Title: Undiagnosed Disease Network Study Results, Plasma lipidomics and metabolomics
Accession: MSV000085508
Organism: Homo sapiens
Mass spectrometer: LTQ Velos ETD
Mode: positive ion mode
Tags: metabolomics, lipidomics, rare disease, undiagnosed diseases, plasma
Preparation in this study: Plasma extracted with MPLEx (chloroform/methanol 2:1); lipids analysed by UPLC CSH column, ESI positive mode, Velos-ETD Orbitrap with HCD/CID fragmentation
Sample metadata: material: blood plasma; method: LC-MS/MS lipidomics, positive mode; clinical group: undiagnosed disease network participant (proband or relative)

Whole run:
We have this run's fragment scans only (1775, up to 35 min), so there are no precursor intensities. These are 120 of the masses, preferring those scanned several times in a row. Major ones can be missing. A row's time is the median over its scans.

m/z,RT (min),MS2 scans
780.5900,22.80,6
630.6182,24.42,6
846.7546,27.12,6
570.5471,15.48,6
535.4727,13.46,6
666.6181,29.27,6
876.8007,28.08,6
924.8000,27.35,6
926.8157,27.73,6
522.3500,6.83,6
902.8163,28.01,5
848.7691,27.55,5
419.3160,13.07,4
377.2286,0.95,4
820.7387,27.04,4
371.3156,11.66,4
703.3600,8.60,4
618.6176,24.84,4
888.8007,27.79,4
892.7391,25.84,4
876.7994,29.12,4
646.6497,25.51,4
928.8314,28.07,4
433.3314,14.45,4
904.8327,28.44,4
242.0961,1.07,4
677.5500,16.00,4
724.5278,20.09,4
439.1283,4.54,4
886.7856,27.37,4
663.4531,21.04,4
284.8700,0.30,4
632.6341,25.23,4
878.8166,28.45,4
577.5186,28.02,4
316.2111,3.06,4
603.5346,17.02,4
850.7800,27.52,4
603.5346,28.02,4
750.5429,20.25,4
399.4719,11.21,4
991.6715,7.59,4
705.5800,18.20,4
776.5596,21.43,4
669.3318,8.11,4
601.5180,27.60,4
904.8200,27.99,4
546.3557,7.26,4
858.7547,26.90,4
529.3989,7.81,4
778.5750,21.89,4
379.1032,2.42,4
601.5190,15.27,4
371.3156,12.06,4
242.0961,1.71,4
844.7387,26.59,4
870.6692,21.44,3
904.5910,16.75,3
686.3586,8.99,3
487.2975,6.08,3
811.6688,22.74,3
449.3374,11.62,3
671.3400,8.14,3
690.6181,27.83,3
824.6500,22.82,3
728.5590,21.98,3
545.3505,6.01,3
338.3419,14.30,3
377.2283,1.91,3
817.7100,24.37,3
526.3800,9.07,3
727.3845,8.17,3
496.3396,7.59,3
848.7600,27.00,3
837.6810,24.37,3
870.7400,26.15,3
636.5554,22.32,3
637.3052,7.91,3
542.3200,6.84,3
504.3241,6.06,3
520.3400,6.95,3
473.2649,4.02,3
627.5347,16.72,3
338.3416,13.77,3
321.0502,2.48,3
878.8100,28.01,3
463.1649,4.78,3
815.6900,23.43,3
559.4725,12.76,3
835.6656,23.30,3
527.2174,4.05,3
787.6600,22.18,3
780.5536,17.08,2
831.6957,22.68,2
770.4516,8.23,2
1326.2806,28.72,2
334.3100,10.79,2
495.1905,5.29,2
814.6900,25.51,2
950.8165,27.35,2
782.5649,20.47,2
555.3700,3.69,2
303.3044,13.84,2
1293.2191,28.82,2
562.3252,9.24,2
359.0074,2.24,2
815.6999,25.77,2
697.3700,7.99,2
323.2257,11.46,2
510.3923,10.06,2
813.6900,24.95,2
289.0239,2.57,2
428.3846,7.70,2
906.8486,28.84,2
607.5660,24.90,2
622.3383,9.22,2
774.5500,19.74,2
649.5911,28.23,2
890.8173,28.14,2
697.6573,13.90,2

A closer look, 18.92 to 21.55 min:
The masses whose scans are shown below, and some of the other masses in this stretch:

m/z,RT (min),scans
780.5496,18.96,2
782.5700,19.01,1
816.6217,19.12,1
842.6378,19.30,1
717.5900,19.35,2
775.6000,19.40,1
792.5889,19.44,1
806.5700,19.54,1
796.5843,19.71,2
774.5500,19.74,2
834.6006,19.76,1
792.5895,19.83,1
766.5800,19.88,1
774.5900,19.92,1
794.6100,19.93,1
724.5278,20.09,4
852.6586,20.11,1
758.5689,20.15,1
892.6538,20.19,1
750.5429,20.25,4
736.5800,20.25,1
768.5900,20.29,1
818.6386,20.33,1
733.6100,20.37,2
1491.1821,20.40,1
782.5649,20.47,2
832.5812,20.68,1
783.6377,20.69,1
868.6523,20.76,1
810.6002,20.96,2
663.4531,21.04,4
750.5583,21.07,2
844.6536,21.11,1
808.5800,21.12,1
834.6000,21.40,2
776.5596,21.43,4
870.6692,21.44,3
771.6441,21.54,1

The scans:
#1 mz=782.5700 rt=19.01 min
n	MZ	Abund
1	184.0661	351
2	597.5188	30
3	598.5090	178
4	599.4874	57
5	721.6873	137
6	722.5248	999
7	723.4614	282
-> Ion formula probably C44H81NO8P+. Class: Glycerophospholipids. This scan alone may not settle the call.
Annotated peaks:
  722.5248 = C42H75O7P+•

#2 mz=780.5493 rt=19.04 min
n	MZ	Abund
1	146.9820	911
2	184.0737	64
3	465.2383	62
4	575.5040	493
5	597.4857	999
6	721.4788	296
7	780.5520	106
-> Ion C42H80NNaO8P+, likely [M+Na]+ of C42H80NO8P; structure open.
Annotated peaks:
  146.9820 = C2H5NaO4P+
  465.2383 = C23H39NaO6P+
  575.5040 = C37H67O4+
  721.4788 = C39H71NaO8P+ loss of C3H9N
  780.5520 = C42H80NNaO8P+ (precursor)

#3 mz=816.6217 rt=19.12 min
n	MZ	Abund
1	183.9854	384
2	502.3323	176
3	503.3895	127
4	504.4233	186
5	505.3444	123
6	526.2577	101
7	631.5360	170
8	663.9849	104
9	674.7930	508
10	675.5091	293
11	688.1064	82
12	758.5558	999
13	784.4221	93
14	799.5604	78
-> Ion formula probably C44H87N3O8P+. Another ion of the same compound would help confirm this.

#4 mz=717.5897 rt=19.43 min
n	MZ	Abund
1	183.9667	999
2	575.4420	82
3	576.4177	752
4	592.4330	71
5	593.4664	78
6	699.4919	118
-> Ion formula probably C40H82N2O6P+. This scan alone may not settle the call.

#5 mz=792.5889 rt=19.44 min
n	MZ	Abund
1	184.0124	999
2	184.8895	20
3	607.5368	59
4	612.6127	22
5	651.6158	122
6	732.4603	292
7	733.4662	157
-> Ion formula probably C46H83NO7P+. This scan alone may not settle the call.

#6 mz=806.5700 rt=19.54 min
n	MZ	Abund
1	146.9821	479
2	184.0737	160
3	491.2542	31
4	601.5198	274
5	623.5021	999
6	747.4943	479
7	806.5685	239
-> Likely the lipid PC 36:3 (C44H82NO8P, [M+Na]+).
Annotated peaks:
  146.9821 = C2H5NaO4P+
  601.5198 = C39H69O4+
  747.4943 = C41H73NaO8P+ loss of C3H9N
  806.5685 = C44H82NNaO8P+ (precursor)

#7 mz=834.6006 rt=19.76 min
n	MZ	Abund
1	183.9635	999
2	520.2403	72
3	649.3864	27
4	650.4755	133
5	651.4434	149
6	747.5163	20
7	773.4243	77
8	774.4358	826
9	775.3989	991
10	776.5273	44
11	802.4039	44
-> Ion formula probably C48H85NO8P+. This scan alone may not settle the call. Some main peaks are unassigned, so the spectrum may be mixed.

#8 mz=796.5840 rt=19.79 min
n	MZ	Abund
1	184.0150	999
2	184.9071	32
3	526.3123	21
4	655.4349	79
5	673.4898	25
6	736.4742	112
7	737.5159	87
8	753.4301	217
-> Ion C45H83NO8P+, likely [M+H]+ of C45H82NO8P; structure open. This scan alone may not settle the call.
Annotated peaks:
  184.0150 = C7H7NO3P+
  655.4349 = C36H64O8P+ loss of C9H19N

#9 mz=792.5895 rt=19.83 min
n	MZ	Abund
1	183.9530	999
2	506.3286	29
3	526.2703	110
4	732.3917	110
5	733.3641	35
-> Ion formula probably C46H83NO7P+. This scan alone may not settle the call. Some main peaks are unassigned, so the spectrum may be mixed.

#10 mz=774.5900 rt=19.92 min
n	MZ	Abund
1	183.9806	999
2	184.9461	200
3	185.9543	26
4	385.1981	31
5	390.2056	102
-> Ion formula probably C46H80NO8+. This scan alone may not settle the call. Some main peaks are unassigned, so the spectrum may be mixed.

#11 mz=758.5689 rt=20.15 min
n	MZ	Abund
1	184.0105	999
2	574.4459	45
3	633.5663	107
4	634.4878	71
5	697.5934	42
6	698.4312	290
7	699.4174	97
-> Ion formula probably C42H81NO8P+. This scan alone may not settle the call.

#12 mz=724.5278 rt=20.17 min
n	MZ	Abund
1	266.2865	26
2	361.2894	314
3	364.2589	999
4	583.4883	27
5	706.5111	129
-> Ion formula probably C41H75NO7P+.

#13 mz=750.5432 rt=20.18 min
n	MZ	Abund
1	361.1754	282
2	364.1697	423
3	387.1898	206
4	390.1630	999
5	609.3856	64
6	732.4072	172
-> Composition C43H77NO7P+; not identified further. This scan alone may not settle the call.

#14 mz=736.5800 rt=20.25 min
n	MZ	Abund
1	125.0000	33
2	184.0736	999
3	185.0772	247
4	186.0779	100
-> Tentatively the lipid PC O-32:0;O (C40H82NO8P, [M+H]+).
Annotated peaks:
  184.0736 = C5H15NO4P+

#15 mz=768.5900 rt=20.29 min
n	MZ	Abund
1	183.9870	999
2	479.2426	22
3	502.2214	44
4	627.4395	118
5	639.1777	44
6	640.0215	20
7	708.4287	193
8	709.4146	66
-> Ion formula probably C44H83NO7P+. This scan alone may not settle the call.

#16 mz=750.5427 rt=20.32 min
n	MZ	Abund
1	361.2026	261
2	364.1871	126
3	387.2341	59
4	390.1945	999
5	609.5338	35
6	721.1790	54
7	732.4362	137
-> Ion formula probably C43H77NO7P+. This scan alone may not settle the call.
Annotated peaks:
  364.1871 = C16H31NO6P+
  390.1945 = C22H31O4P+•

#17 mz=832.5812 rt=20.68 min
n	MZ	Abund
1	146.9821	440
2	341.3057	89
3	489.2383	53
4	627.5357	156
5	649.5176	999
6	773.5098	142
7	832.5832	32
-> Tentatively the lipid PC 38:4 (C46H84NO8P, [M+Na]+).
Annotated peaks:
  146.9821 = C2H5NaO4P+
  341.3057 = C21H41O3+
  489.2383 = C25H39NaO6P+
  627.5357 = C41H71O4+
  773.5098 = C43H75NaO8P+ loss of C3H9N
  832.5832 = C46H84NNaO8P+ (precursor)

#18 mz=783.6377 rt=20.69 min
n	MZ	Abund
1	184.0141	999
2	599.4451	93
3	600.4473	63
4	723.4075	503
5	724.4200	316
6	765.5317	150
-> Likely the lipid SM 40:3;O2 (C45H87N2O6P, [M+H]+). This scan alone may not settle the call.
Annotated peaks:
  599.4451 = C34H64O6P+ loss of C11H24N2

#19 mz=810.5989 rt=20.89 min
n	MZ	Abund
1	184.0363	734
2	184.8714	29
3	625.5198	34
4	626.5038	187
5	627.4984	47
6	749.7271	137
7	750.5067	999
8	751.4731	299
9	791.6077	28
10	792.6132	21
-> Ion formula probably C46H85NO8P+. This scan alone may not settle the call. Some main peaks are unassigned, so the spectrum may be mixed.

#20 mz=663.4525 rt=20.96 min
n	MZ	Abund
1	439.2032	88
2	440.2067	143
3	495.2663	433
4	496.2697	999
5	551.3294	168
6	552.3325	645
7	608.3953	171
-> [M+H]+ of C42H63O4P, probably Tris(2,4-di-tert-butylphenyl)phosphate, CC(C)(C)c1ccc(OP(=O)(Oc2ccc(C(C)(C)C)cc2C(C)(C)C)Oc2ccc(C(C)(C)C)cc2C(C)(C)C)c(C(C)(C)C)c1.

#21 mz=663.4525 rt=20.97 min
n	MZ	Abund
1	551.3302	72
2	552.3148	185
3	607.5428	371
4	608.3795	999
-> Composition C42H64O4P+; not identified further. This scan alone may not settle the call. Some main peaks are unassigned, so the spectrum may be mixed.

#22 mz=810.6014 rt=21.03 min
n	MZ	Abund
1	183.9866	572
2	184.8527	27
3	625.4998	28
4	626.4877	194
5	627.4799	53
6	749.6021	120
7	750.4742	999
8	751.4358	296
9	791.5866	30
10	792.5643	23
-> Ion formula probably C46H85NO8P+. Some main peaks are unassigned, so the spectrum may be mixed.

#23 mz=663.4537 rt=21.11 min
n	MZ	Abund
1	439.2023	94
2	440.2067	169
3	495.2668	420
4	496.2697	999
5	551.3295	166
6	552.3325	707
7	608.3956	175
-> [M+H]+ of C42H63O4P, probably Tris(2,4-di-tert-butylphenyl)phosphate, CC(C)(C)c1ccc(OP(=O)(Oc2ccc(C(C)(C)C)cc2C(C)(C)C)Oc2ccc(C(C)(C)C)cc2C(C)(C)C)c(C(C)(C)C)c1.

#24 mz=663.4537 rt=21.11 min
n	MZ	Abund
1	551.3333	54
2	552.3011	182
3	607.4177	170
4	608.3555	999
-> Composition C42H64O4P+; not identified further. This scan alone may not settle the call. Some main peaks are unassigned, so the spectrum may be mixed.

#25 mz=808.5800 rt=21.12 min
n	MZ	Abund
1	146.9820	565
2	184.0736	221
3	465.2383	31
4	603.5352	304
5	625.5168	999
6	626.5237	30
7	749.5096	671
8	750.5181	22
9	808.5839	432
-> Composition C44H84NNaO8P+; not identified further. Class: Glycerophospholipids.
Annotated peaks:
  146.9820 = C2H5NaO4P+
  749.5096 = C41H75NaO8P+ loss of C3H9N
  808.5839 = C44H84NNaO8P+ (precursor)

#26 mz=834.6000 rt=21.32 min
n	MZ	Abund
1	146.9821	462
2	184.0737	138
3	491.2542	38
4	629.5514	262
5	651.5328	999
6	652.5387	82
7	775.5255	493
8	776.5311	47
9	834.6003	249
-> Ion formula probably C46H86NNaO8P+.
Annotated peaks:
  146.9821 = C2H5NaO4P+
  629.5514 = C41H73O4+
  775.5255 = C43H77NaO8P+ loss of C3H9N
  834.6003 = C46H86NNaO8P+ (precursor)

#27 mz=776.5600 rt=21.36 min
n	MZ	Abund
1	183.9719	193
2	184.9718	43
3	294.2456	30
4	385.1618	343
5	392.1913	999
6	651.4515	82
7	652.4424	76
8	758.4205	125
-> Composition C45H79NO7P+; not identified further. This scan alone may not settle the call.

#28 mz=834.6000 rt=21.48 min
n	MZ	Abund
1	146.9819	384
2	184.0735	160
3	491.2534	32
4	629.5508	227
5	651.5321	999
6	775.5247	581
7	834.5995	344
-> Ion formula probably C46H86NNaO8P+.
Annotated peaks:
  146.9819 = C2H5NaO4P+
  775.5247 = C43H77NaO8P+ loss of C3H9N
  834.5995 = C46H86NNaO8P+ (precursor)

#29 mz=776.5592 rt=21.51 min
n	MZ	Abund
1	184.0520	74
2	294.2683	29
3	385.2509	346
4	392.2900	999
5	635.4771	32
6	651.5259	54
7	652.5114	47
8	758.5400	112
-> Composition C45H79NO7P+; not identified further. This scan alone may not settle the call.

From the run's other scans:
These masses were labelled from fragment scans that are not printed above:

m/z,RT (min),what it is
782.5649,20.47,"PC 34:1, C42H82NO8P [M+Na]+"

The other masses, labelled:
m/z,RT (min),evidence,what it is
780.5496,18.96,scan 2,probably C42H80NO8P [M+Na]+
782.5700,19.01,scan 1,tentatively C44H81NO8P+
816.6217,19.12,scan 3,tentatively C44H87N3O8P+
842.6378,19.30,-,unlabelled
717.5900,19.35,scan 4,tentatively C40H82N2O6P+
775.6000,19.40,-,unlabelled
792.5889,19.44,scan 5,tentatively C46H83NO7P+
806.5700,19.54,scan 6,"likely PC 36:3, C44H82NO8P [M+Na]+"
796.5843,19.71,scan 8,probably C45H82NO8P [M+H]+
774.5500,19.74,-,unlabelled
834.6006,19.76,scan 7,tentatively C48H85NO8P+ (the spectrum may be mixed)
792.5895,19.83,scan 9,tentatively C46H83NO7P+ (the spectrum may be mixed)
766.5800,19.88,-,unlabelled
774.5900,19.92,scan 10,tentatively C46H80NO8+ (the spectrum may be mixed)
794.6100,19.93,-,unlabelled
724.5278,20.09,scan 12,tentatively C41H75NO7P+
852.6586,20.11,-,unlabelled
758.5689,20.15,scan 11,tentatively C42H81NO8P+
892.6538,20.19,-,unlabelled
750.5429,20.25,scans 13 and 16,probably C43H77NO7P+
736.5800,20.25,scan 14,"tentatively PC O-32:0;O, C40H82NO8P [M+H]+"
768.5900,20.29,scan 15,tentatively C44H83NO7P+
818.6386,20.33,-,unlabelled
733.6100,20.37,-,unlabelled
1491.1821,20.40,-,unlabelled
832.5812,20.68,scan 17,"tentatively PC 38:4, C46H84NO8P [M+Na]+"
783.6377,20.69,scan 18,"likely SM 40:3;O2, C45H87N2O6P [M+H]+"
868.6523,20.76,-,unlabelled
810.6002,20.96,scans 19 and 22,tentatively C46H85NO8P+ (the spectrum may be mixed)
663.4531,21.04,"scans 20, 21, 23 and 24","likely Tris(2,4-di-tert-butylphenyl)phosphate, C42H63O4P [M+H]+, usually a lab contaminant"
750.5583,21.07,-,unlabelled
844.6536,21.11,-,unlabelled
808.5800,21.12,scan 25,C44H84NNaO8P+
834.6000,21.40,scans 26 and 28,tentatively C46H86NNaO8P+
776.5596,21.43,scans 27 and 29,probably C45H79NO7P+
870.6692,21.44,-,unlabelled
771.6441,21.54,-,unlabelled